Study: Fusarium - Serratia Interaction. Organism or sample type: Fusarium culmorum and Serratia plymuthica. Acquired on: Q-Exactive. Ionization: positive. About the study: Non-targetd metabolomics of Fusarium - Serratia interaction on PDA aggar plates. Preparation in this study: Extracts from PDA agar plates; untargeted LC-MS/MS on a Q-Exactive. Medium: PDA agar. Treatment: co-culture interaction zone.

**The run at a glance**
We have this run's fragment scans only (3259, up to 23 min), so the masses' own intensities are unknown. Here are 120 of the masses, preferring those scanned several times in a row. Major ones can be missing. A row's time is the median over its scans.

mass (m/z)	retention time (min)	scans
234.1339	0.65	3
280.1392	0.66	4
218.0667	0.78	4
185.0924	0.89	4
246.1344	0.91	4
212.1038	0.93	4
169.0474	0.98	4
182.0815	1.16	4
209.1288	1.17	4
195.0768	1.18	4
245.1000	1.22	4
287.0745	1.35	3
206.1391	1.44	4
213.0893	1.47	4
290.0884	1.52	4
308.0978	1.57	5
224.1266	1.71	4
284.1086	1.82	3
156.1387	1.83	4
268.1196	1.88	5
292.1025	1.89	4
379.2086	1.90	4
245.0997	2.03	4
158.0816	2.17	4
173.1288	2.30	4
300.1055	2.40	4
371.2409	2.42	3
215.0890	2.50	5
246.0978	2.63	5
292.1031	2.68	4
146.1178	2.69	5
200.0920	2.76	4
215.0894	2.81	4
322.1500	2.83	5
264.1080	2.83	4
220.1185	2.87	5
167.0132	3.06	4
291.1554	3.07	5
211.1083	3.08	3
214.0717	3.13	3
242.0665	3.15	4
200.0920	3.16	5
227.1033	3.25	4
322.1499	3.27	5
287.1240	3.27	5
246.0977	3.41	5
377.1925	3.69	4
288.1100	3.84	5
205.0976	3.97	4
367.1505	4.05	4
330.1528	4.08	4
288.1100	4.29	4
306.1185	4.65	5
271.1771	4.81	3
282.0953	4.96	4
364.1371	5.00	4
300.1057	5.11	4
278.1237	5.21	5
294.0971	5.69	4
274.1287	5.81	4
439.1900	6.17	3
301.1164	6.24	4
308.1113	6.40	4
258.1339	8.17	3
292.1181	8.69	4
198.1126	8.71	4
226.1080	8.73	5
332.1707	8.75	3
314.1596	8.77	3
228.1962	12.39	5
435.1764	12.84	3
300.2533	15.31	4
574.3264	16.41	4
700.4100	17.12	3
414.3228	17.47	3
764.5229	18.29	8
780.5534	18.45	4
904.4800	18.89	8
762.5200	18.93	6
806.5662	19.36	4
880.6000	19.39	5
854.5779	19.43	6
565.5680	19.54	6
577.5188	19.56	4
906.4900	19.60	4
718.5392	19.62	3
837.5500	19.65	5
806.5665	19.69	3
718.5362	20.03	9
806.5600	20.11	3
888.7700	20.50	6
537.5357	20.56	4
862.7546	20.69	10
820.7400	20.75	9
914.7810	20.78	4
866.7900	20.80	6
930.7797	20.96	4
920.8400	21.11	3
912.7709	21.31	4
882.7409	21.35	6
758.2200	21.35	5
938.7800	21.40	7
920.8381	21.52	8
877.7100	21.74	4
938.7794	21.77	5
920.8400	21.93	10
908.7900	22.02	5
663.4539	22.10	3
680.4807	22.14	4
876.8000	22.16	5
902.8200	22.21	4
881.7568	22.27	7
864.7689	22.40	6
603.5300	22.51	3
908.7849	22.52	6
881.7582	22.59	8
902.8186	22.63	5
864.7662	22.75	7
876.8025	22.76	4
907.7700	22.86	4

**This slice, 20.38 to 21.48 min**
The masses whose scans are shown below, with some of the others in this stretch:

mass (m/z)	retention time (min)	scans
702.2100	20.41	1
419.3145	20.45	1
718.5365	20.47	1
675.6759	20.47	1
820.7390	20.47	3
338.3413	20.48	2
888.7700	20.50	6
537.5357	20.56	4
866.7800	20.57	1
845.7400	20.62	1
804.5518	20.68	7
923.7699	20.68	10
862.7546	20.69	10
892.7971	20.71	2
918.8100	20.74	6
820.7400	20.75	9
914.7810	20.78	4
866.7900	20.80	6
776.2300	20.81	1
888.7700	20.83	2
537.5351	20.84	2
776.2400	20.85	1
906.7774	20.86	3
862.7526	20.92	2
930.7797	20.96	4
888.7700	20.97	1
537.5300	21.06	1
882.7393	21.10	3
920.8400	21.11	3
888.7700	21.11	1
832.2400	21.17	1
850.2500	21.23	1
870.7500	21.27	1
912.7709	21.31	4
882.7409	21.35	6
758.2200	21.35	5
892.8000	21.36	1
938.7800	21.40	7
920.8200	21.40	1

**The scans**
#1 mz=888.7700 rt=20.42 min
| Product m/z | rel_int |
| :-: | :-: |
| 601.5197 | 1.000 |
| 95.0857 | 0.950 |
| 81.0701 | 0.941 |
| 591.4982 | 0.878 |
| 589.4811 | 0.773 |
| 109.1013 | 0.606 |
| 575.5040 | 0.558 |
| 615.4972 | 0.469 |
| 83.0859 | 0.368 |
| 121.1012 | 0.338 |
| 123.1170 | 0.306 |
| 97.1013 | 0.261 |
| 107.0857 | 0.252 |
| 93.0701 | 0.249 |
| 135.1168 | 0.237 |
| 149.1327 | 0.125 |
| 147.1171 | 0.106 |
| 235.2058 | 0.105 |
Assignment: Tentative composition C55H102NO7+.
Peak formulas, by exact mass:
  81.0701 = C6H9+
  83.0859 = C6H11+
  93.0701 = C7H9+
  95.0857 = C7H11+
  97.1013 = C7H13+
  107.0857 = C8H11+
  109.1013 = C8H13+
  121.1012 = C9H13+
  123.1170 = C9H15+
  135.1168 = C10H15+
  147.1171 = C11H15+
  149.1327 = C11H17+
  235.2058 = C16H27O+
  575.5040 = C37H67O4+
  589.4811 = C37H65O5+
  591.4982 = C37H67O5+
  601.5197 = C39H69O4+
  615.4972 = C39H67O5+

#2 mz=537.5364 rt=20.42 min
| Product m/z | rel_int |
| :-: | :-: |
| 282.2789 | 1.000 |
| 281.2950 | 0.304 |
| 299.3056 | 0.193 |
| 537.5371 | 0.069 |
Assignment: [M+H]+ of C34H68N2O2; a weak lead is N-[2-(hexadecanoylamino)ethyl]hexadecanamide, CCCCCCCCCCCCCCCC(=O)NCCNC(=O)CCCCCCCCCCCCCCC or something close to it. Confidence 0.58.
Peak formulas, by exact mass:
  281.2950 = C18H37N2+
  282.2789 = C18H36NO+
  299.3056 = C18H39N2O+
  537.5371 = C34H69N2O2+ (precursor)

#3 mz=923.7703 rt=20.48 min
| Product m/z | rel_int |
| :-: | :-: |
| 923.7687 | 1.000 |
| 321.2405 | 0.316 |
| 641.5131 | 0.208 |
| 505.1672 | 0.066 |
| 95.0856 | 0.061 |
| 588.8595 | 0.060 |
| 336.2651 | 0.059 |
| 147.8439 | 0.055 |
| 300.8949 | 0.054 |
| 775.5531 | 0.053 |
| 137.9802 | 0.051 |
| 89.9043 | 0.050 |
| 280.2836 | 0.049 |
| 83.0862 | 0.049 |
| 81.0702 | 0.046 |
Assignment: Tentative composition C57H104NaO7+.
Peak formulas, by exact mass:
  81.0702 = C6H9+
  83.0862 = C6H11+
  95.0856 = C7H11+
  321.2405 = C18H34NaO3+
  923.7687 = C57H104NaO7+ (precursor)

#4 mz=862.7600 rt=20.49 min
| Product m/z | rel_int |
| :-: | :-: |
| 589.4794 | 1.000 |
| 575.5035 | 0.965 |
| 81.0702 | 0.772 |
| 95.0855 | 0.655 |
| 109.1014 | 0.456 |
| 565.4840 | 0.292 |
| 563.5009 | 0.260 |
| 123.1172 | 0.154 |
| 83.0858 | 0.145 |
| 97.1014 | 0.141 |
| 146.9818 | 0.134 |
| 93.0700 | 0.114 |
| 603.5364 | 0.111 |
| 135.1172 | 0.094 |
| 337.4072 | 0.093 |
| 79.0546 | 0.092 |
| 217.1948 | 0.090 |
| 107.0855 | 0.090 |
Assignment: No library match. No confident formula. Low-mass fragments fit 135.1172 C10H15+, 123.1172 C9H15+, 109.1014 C8H13+, 107.0855 C8H11+, 97.1014 C7H13+, 95.0855 C7H11+, 93.0700 C7H9+, 83.0858 C6H11+, 81.0702 C6H9+, 79.0546 C6H7+.

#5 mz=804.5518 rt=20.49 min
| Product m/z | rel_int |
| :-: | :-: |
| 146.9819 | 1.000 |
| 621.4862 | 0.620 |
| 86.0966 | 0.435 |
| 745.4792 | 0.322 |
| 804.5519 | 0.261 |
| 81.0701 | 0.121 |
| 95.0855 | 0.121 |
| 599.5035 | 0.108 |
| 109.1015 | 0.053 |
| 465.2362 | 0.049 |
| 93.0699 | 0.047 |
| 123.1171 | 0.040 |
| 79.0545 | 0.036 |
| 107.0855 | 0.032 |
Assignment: Tentatively the lipid PC 36:4 (C44H80NO8P, [M+Na]+). Confidence 0.59.
Peak formulas, by exact mass:
  81.0701 = C6H9+
  86.0966 = C5H12N+
  93.0699 = C7H9+
  95.0855 = C7H11+
  109.1015 = C8H13+
  146.9819 = C2H5NaO4P+
  745.4792 = C41H71NaO8P+ loss of C3H9N
  804.5519 = C44H80NNaO8P+ (precursor)

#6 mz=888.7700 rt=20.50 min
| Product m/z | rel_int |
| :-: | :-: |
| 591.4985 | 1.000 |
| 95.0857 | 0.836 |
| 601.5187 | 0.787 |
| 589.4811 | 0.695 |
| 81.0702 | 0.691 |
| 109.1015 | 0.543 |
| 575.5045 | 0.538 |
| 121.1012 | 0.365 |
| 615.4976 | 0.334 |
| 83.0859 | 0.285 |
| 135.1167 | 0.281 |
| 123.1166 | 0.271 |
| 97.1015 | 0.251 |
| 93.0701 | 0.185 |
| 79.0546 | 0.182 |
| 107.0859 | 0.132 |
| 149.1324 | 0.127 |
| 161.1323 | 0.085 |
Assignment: Tentative composition C55H102NO7+.
Peak formulas, by exact mass:
  79.0546 = C6H7+
  81.0702 = C6H9+
  83.0859 = C6H11+
  93.0701 = C7H9+
  95.0857 = C7H11+
  97.1015 = C7H13+
  107.0859 = C8H11+
  109.1015 = C8H13+
  121.1012 = C9H13+
  123.1166 = C9H15+
  135.1167 = C10H15+
  149.1324 = C11H17+
  161.1323 = C12H17+
  575.5045 = C37H67O4+
  589.4811 = C37H65O5+
  591.4985 = C37H67O5+
  601.5187 = C39H69O4+
  615.4976 = C39H67O5+

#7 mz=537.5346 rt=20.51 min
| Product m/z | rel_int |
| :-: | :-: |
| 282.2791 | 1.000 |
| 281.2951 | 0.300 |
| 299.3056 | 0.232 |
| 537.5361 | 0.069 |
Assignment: [M+H]+ of C34H68N2O2; a weak lead is N-[2-(hexadecanoylamino)ethyl]hexadecanamide, CCCCCCCCCCCCCCCC(=O)NCCNC(=O)CCCCCCCCCCCCCCC or something close to it. Confidence 0.58.
Peak formulas, by exact mass:
  281.2951 = C18H37N2+
  282.2791 = C18H36NO+
  299.3056 = C18H39N2O+
  537.5361 = C34H69N2O2+ (precursor)

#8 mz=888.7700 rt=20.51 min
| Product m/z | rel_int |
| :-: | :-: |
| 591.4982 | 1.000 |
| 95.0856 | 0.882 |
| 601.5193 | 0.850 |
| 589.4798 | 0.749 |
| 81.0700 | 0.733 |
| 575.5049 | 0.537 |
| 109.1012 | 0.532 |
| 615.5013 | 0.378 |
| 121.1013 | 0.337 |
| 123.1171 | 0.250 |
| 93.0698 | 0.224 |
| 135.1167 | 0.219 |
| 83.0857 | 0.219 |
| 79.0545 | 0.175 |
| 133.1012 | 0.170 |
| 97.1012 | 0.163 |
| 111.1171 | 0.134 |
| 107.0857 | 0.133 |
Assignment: Tentative composition C55H102NO7+.
Peak formulas, by exact mass:
  79.0545 = C6H7+
  81.0700 = C6H9+
  83.0857 = C6H11+
  93.0698 = C7H9+
  95.0856 = C7H11+
  97.1012 = C7H13+
  107.0857 = C8H11+
  109.1012 = C8H13+
  111.1171 = C8H15+
  121.1013 = C9H13+
  123.1171 = C9H15+
  133.1012 = C10H13+
  135.1167 = C10H15+
  575.5049 = C37H67O4+
  589.4798 = C37H65O5+
  591.4982 = C37H67O5+
  601.5193 = C39H69O4+
  615.5013 = C39H67O5+

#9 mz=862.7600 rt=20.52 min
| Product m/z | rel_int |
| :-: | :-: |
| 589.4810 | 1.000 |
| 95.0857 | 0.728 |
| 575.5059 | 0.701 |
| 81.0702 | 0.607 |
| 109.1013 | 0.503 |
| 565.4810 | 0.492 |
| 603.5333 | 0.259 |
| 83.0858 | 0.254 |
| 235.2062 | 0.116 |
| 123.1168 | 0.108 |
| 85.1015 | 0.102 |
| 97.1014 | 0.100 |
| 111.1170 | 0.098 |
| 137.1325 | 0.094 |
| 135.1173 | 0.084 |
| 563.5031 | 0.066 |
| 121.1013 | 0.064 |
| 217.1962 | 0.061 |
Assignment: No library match. No confident formula. Low-mass fragments fit 137.1325 C10H17+, 135.1173 C10H15+, 123.1168 C9H15+, 121.1013 C9H13+, 111.1170 C8H15+, 109.1013 C8H13+, 97.1014 C7H13+, 95.0857 C7H11+, 85.1015 C6H13+, 83.0858 C6H11+, 81.0702 C6H9+.

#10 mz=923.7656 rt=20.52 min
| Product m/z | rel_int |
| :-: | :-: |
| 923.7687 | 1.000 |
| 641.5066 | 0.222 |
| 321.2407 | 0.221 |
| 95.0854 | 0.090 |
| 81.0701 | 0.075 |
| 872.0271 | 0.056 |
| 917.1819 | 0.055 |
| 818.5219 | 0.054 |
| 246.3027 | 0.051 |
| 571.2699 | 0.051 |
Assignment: Composition C57H104NaO7+; not identified further. This scan alone may not settle the call.

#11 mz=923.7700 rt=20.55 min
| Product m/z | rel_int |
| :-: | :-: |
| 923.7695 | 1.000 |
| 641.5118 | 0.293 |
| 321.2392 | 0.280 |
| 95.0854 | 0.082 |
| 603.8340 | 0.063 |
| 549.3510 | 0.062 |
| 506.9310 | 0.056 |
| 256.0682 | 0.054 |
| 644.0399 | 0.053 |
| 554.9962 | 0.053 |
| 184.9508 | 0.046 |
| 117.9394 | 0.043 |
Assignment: Tentative composition C57H104NaO7+.
Peak formulas, by exact mass:
  95.0854 = C7H11+
  321.2392 = C18H34NaO3+
  923.7695 = C57H104NaO7+ (precursor)

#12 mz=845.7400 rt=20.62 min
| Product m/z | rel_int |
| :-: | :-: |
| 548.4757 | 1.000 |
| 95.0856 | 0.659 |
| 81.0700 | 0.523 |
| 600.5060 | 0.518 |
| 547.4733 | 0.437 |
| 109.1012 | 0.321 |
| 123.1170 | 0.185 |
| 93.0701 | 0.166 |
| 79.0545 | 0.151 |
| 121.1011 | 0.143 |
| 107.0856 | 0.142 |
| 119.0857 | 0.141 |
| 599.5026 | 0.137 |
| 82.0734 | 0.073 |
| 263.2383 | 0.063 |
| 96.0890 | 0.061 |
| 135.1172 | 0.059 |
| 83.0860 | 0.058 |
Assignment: Tentative composition C53H98NO6+. What was isolated is the M+1 isotope of that ion. Confidence 0.77.

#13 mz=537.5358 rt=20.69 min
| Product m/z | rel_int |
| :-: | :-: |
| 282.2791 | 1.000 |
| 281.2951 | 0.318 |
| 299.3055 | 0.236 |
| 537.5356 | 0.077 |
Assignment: [M+H]+ of C34H68N2O2; a weak lead is N-[2-(hexadecanoylamino)ethyl]hexadecanamide, CCCCCCCCCCCCCCCC(=O)NCCNC(=O)CCCCCCCCCCCCCCC or something close to it. Confidence 0.58. Class: Fatty Acyls.
Peak formulas, by exact mass:
  281.2951 = C18H37N2+
  282.2791 = C18H36NO+
  299.3055 = C18H39N2O+
  537.5356 = C34H69N2O2+ (precursor)

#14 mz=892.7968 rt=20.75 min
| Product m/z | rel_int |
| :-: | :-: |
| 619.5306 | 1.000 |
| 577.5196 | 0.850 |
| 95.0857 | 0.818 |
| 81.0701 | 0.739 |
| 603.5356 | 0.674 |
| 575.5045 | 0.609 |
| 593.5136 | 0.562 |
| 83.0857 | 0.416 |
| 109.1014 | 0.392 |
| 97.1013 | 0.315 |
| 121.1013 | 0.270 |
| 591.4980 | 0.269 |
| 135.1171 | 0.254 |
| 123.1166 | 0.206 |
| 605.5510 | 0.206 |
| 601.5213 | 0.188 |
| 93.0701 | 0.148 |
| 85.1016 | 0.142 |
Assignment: Tentative composition C55H106NO7+.
Peak formulas, by exact mass:
  81.0701 = C6H9+
  83.0857 = C6H11+
  85.1016 = C6H13+
  93.0701 = C7H9+
  95.0857 = C7H11+
  97.1013 = C7H13+
  109.1014 = C8H13+
  121.1013 = C9H13+
  123.1166 = C9H15+
  135.1171 = C10H15+
  575.5045 = C37H67O4+
  577.5196 = C37H69O4+
  591.4980 = C37H67O5+
  593.5136 = C37H69O5+
  603.5356 = C39H71O4+
  605.5510 = C39H73O4+
  619.5306 = C39H71O5+

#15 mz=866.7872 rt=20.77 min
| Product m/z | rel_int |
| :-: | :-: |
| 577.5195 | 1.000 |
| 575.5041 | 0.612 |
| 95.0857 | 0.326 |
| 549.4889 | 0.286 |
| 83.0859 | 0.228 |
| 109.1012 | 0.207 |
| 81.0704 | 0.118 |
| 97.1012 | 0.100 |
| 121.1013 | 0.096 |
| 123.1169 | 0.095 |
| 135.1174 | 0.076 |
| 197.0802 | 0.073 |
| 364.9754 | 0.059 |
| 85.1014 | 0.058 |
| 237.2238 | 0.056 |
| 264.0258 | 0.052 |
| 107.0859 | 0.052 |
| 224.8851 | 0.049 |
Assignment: Tentative composition C53H104NO7+.
Peak formulas, by exact mass:
  81.0704 = C6H9+
  83.0859 = C6H11+
  85.1014 = C6H13+
  95.0857 = C7H11+
  97.1012 = C7H13+
  107.0859 = C8H11+
  109.1012 = C8H13+
  121.1013 = C9H13+
  123.1169 = C9H15+
  135.1174 = C10H15+
  197.0802 = C10H13O4+
  549.4889 = C35H65O4+
  577.5195 = C37H69O4+

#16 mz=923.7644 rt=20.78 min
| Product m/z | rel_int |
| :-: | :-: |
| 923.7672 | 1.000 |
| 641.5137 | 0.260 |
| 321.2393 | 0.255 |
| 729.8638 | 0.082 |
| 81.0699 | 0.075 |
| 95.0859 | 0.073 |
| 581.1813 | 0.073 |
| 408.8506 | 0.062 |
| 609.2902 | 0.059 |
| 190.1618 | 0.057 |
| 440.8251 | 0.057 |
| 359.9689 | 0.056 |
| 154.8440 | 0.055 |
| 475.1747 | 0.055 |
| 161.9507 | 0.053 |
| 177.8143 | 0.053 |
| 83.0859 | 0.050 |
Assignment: Tentative composition C57H104NaO7+.
Peak formulas, by exact mass:
  81.0699 = C6H9+
  83.0859 = C6H11+
  95.0859 = C7H11+
  321.2393 = C18H34NaO3+
  923.7672 = C57H104NaO7+ (precursor)

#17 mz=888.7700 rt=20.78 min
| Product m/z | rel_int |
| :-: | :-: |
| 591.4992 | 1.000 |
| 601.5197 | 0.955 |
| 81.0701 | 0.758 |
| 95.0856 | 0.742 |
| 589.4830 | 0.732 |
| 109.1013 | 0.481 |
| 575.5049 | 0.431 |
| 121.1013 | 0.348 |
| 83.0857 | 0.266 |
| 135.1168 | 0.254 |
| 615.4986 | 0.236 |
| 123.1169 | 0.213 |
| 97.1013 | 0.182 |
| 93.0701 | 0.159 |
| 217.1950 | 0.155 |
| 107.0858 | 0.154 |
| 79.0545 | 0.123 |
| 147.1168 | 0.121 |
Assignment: Tentative composition C55H102NO7+.
Peak formulas, by exact mass:
  79.0545 = C6H7+
  81.0701 = C6H9+
  83.0857 = C6H11+
  93.0701 = C7H9+
  95.0856 = C7H11+
  97.1013 = C7H13+
  107.0858 = C8H11+
  109.1013 = C8H13+
  121.1013 = C9H13+
  123.1169 = C9H15+
  135.1168 = C10H15+
  147.1168 = C11H15+
  217.1950 = C16H25+
  575.5049 = C37H67O4+
  589.4830 = C37H65O5+
  591.4992 = C37H67O5+
  601.5197 = C39H69O4+
  615.4986 = C39H67O5+

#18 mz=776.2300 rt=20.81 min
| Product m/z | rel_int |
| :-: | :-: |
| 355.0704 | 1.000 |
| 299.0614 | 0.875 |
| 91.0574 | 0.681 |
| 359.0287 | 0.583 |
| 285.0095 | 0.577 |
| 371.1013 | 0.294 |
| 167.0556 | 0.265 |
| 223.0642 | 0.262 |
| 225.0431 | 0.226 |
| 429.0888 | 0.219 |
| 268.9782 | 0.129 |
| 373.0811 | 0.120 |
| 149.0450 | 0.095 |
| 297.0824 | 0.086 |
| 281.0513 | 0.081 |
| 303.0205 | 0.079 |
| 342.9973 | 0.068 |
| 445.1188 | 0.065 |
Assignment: Likely siloxane background ion. Confidence 0.95.

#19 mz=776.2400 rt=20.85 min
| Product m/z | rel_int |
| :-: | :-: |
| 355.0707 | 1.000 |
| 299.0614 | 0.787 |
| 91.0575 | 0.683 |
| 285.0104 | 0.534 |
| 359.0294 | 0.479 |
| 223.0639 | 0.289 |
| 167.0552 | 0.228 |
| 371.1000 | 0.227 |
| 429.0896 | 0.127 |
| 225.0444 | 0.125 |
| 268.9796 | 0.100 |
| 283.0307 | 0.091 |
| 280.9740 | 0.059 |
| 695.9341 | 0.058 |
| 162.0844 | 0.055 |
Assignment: Likely siloxane background ion. Confidence 0.95.

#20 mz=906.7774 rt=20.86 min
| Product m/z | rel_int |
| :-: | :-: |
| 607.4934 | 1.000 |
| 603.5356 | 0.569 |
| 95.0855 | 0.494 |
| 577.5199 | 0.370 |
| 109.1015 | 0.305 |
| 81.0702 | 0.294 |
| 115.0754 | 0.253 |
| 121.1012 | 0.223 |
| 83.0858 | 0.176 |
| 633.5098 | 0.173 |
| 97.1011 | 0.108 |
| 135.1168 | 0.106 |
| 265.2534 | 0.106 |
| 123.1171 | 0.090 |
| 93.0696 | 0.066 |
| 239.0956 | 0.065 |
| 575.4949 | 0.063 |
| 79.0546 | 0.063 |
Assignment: Tentative composition C55H104NO8+.
Peak formulas, by exact mass:
  79.0546 = C6H7+
  81.0702 = C6H9+
  83.0858 = C6H11+
  93.0696 = C7H9+
  95.0855 = C7H11+
  97.1011 = C7H13+
  109.1015 = C8H13+
  115.0754 = C6H11O2+
  121.1012 = C9H13+
  123.1171 = C9H15+
  135.1168 = C10H15+
  265.2534 = C18H33O+
  577.5199 = C37H69O4+
  603.5356 = C39H71O4+
  607.4934 = C37H67O6+
  633.5098 = C39H69O6+

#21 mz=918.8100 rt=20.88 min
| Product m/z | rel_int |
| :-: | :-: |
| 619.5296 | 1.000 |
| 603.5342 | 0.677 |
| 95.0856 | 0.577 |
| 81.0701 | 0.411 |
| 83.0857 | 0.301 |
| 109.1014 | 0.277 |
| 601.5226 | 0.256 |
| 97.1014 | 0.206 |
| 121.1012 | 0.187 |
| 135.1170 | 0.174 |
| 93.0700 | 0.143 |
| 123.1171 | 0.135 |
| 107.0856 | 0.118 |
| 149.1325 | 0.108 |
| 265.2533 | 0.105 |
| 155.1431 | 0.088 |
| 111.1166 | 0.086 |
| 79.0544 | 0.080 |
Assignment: Tentative composition C57H108NO7+. Confidence 0.80. Class: Glycerolipids.
Peak formulas, by exact mass:
  79.0544 = C6H7+
  81.0701 = C6H9+
  83.0857 = C6H11+
  93.0700 = C7H9+
  95.0856 = C7H11+
  97.1014 = C7H13+
  107.0856 = C8H11+
  109.1014 = C8H13+
  111.1166 = C8H15+
  121.1012 = C9H13+
  123.1171 = C9H15+
  135.1170 = C10H15+
  149.1325 = C11H17+
  155.1431 = C10H19O+
  265.2533 = C18H33O+
  601.5226 = C39H69O4+
  603.5342 = C39H71O4+
  619.5296 = C39H71O5+

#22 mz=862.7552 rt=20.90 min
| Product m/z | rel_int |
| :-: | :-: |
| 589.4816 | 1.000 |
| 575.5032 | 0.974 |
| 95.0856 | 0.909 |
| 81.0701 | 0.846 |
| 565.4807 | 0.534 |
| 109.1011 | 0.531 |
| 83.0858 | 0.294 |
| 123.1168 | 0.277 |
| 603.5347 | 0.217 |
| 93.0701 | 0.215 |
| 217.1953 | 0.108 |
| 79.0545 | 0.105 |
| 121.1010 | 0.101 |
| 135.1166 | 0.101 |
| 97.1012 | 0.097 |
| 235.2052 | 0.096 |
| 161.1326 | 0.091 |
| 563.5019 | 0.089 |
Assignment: Ion C53H100NO7+, likely [M+NH4]+ of C53H96O7; structure open. Confidence 0.94.
Peak formulas, by exact mass:
  79.0545 = C6H7+
  81.0701 = C6H9+
  83.0858 = C6H11+
  93.0701 = C7H9+
  95.0856 = C7H11+
  97.1012 = C7H13+
  109.1011 = C8H13+
  121.1010 = C9H13+
  123.1168 = C9H15+
  135.1166 = C10H15+
  161.1326 = C12H17+
  217.1953 = C16H25+
  235.2052 = C16H27O+
  563.5019 = C36H67O4+
  565.4807 = C35H65O5+
  575.5032 = C37H67O4+
  589.4816 = C37H65O5+
  603.5347 = C39H71O4+

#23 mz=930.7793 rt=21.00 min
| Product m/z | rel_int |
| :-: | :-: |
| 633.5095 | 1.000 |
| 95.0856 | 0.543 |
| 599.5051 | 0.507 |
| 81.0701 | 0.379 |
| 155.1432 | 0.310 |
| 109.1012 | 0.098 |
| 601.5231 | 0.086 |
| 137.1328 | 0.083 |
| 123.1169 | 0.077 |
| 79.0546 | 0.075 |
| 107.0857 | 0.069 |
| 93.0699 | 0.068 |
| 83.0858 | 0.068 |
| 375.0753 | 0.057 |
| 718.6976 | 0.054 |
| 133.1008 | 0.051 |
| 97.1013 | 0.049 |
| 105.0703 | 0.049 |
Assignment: Tentative composition C57H104NO8+.
Peak formulas, by exact mass:
  79.0546 = C6H7+
  81.0701 = C6H9+
  83.0858 = C6H11+
  93.0699 = C7H9+
  95.0856 = C7H11+
  97.1013 = C7H13+
  105.0703 = C8H9+
  107.0857 = C8H11+
  109.1012 = C8H13+
  123.1169 = C9H15+
  133.1008 = C10H13+
  137.1328 = C10H17+
  155.1432 = C10H19O+
  599.5051 = C39H67O4+
  601.5231 = C39H69O4+
  633.5095 = C39H69O6+

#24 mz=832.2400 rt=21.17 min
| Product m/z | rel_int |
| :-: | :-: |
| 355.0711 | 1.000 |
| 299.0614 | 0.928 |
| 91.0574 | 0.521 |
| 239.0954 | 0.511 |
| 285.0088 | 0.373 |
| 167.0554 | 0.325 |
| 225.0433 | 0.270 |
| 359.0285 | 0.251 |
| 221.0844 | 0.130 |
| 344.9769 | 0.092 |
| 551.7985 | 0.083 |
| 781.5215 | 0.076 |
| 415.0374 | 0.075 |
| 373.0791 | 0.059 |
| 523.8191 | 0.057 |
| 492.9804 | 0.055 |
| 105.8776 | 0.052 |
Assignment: Likely siloxane background ion. Confidence 0.95.

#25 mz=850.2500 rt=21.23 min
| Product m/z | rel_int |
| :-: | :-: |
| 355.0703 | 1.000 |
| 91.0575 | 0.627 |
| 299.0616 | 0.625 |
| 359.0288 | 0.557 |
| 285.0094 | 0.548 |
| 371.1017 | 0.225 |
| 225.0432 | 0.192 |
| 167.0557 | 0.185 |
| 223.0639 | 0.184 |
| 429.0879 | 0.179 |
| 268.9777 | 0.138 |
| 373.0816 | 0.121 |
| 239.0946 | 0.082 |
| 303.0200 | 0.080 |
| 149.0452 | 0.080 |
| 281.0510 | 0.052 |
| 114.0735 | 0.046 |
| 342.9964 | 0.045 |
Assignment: Likely siloxane background ion. Confidence 0.95.

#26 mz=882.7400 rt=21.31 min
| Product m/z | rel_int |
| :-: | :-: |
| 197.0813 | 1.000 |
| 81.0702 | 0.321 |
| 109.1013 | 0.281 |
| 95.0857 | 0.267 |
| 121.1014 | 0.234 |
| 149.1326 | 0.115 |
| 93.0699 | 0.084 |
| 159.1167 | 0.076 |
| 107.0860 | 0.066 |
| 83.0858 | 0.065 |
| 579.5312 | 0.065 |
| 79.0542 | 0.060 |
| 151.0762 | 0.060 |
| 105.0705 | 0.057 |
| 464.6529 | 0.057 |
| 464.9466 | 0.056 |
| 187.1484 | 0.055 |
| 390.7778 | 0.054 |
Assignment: Likely Ubiquinol, COc1c(O)c(C)c(CC=C(C)CCC=C(C)CCC=C(C)CCC=C(C)CCC=C(C)CCC=C(C)CCC=C(C)CCC=C(C)CCC=C(C)CCC=C(C)C)c(O)c1OC (C59H92O4, [M+NH4]+). Confidence 0.71.
Structure candidates for C59H92O4 [M+NH4]+, most likely first:
  Ubiquinol, COc1c(O)c(C)c(CC=C(C)CCC=C(C)CCC=C(C)CCC=C(C)CCC=C(C)CCC=C(C)CCC=C(C)CCC=C(C)CCC=C(C)CCC=C(C)C)c(O)c1OC: 0.71
  none of these: 0.29
Peak formulas, by exact mass:
  79.0542 = C6H7+
  81.0702 = C6H9+
  83.0858 = C6H11+ (*CCC=C(C)C)
  93.0699 = C7H9+
  95.0857 = C7H11+
  105.0705 = C8H9+
  107.0860 = C8H11+
  109.1013 = C8H13+
  121.1014 = C9H13+
  149.1326 = C11H17+
  151.0762 = C9H11O2+
  159.1167 = C12H15+
  187.1484 = C14H19+
  197.0813 = C10H13O4+ (*Cc1c(C)c(O)c(OC)c(OC)c1O)

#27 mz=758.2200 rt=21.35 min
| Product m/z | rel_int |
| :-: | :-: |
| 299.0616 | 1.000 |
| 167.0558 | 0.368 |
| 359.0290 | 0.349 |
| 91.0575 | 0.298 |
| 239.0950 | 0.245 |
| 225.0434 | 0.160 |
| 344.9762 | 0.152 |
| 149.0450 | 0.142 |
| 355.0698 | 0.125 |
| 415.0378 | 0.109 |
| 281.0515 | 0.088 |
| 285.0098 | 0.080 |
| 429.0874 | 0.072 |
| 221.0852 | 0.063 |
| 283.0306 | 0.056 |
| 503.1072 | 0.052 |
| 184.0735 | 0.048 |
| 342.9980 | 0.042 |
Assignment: Likely siloxane background ion. Confidence 0.95.

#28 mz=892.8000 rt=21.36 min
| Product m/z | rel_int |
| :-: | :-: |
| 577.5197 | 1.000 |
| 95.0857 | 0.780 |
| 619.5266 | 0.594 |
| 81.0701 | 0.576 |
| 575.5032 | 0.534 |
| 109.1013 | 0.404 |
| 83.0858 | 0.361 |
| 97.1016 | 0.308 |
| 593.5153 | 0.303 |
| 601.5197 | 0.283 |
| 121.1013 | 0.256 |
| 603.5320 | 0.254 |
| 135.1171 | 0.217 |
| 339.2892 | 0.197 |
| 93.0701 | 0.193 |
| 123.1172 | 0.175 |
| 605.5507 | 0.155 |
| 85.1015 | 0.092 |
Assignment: Tentative composition C55H106NO7+.
Peak formulas, by exact mass:
  81.0701 = C6H9+
  83.0858 = C6H11+
  85.1015 = C6H13+
  93.0701 = C7H9+
  95.0857 = C7H11+
  97.1016 = C7H13+
  109.1013 = C8H13+
  121.1013 = C9H13+
  123.1172 = C9H15+
  135.1171 = C10H15+
  339.2892 = C21H39O3+
  575.5032 = C37H67O4+
  577.5197 = C37H69O4+
  593.5153 = C37H69O5+
  603.5320 = C39H71O4+
  605.5507 = C39H73O4+
  619.5266 = C39H71O5+

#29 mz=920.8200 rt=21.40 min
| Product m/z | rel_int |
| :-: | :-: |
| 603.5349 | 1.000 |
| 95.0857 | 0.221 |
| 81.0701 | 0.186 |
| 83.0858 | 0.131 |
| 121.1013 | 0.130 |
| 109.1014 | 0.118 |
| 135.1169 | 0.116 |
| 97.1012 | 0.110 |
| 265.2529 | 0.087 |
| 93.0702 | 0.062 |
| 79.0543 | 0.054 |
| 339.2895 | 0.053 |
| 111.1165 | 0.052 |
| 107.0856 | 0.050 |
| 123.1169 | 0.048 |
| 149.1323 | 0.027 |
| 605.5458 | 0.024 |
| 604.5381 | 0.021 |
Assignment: Tentative composition C57H108NO7+.

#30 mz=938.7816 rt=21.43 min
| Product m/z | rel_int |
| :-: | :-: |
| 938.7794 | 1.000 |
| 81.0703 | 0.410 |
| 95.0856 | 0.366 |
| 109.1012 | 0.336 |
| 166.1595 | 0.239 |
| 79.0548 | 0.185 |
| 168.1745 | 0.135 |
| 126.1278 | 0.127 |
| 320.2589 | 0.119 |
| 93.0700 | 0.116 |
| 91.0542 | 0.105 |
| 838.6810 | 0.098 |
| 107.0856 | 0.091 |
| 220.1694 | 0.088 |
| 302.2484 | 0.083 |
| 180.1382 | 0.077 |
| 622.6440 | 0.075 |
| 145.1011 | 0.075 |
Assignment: Tentative composition C57H105NNaO7+. Another ion of the same compound would help confirm this. Confidence 0.86.
Peak formulas, by exact mass:
  79.0548 = C6H7+
  81.0703 = C6H9+
  91.0542 = C7H7+
  93.0700 = C7H9+
  95.0856 = C7H11+
  107.0856 = C8H11+
  109.1012 = C8H13+
  126.1278 = C8H16N+
  145.1011 = C11H13+
  166.1595 = C11H20N+
  168.1745 = C11H22N+
  180.1382 = C11H18NO+
  220.1694 = C14H22NO+
  302.2484 = C20H32NO+
  320.2589 = C20H34NO2+
  622.6440 = C45H82+•
  938.7794 = C57H105NNaO7+ (precursor)

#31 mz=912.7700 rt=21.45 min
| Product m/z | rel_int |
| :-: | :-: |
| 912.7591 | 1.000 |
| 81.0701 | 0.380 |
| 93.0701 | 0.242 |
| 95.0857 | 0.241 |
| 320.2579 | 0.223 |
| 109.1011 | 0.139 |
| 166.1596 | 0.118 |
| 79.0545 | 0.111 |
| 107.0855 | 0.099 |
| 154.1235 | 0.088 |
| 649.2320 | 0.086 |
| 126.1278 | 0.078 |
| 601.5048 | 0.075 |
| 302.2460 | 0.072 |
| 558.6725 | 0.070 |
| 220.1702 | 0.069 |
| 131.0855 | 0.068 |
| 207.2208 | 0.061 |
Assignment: Tentative composition C55H103NNaO7+. Another ion of the same compound would help confirm this. Confidence 0.82.
Peak formulas, by exact mass:
  79.0545 = C6H7+
  81.0701 = C6H9+
  93.0701 = C7H9+
  95.0857 = C7H11+
  107.0855 = C8H11+
  109.1011 = C8H13+
  126.1278 = C8H16N+
  131.0855 = C10H11+
  154.1235 = C9H16NO+
  166.1596 = C11H20N+
  220.1702 = C14H22NO+
  302.2460 = C18H33NNaO+
  601.5048 = C35H69O7+
  912.7591 = C55H103NNaO7+ (precursor)

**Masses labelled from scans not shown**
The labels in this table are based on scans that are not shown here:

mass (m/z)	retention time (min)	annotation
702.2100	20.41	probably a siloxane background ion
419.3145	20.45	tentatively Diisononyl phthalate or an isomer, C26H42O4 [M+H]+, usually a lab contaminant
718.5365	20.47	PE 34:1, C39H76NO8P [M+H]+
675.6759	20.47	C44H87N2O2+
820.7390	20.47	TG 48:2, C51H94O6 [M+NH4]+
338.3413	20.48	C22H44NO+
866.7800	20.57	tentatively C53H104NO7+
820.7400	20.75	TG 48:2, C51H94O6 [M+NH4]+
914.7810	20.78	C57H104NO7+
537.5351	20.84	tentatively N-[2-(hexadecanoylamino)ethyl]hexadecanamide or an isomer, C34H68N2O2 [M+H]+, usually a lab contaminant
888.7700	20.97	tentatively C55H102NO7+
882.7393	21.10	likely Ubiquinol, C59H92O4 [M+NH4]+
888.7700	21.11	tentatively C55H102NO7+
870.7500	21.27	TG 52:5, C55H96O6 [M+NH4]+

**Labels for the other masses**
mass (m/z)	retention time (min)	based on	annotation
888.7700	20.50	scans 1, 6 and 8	tentatively C55H102NO7+
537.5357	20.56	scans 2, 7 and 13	tentatively N-[2-(hexadecanoylamino)ethyl]hexadecanamide or an isomer, C34H68N2O2 [M+H]+, usually a lab contaminant
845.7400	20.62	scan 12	perhaps an isotope peak of C53H98NO6+
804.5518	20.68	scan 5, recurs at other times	tentatively PC 36:4, C44H80NO8P [M+Na]+ (perhaps background, or a peak's tail)
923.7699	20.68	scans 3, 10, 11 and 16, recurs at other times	tentatively C57H104NaO7+ (perhaps background, or a peak's tail)
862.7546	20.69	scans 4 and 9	unknown
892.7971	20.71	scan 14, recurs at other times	tentatively C55H106NO7+ (perhaps background, or a peak's tail)
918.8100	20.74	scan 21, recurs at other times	tentatively C57H108NO7+ (perhaps background, or a peak's tail)
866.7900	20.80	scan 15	tentatively C53H104NO7+
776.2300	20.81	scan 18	probably a siloxane background ion
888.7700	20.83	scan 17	tentatively C55H102NO7+
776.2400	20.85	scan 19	probably a siloxane background ion
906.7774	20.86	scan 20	tentatively C55H104NO8+
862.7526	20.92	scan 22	probably C53H96O7 [M+NH4]+
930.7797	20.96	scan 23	tentatively C57H104NO8+
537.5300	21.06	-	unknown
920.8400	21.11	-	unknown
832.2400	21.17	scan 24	probably a siloxane background ion
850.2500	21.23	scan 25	probably a siloxane background ion
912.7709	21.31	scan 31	tentatively C55H103NNaO7+
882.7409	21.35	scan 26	likely Ubiquinol, C59H92O4 [M+NH4]+
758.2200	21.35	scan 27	probably a siloxane background ion
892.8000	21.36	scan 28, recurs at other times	tentatively C55H106NO7+ (perhaps background, or a peak's tail)
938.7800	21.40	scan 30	tentatively C57H105NNaO7+
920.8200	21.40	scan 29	perhaps an isotope peak of C57H108NO7+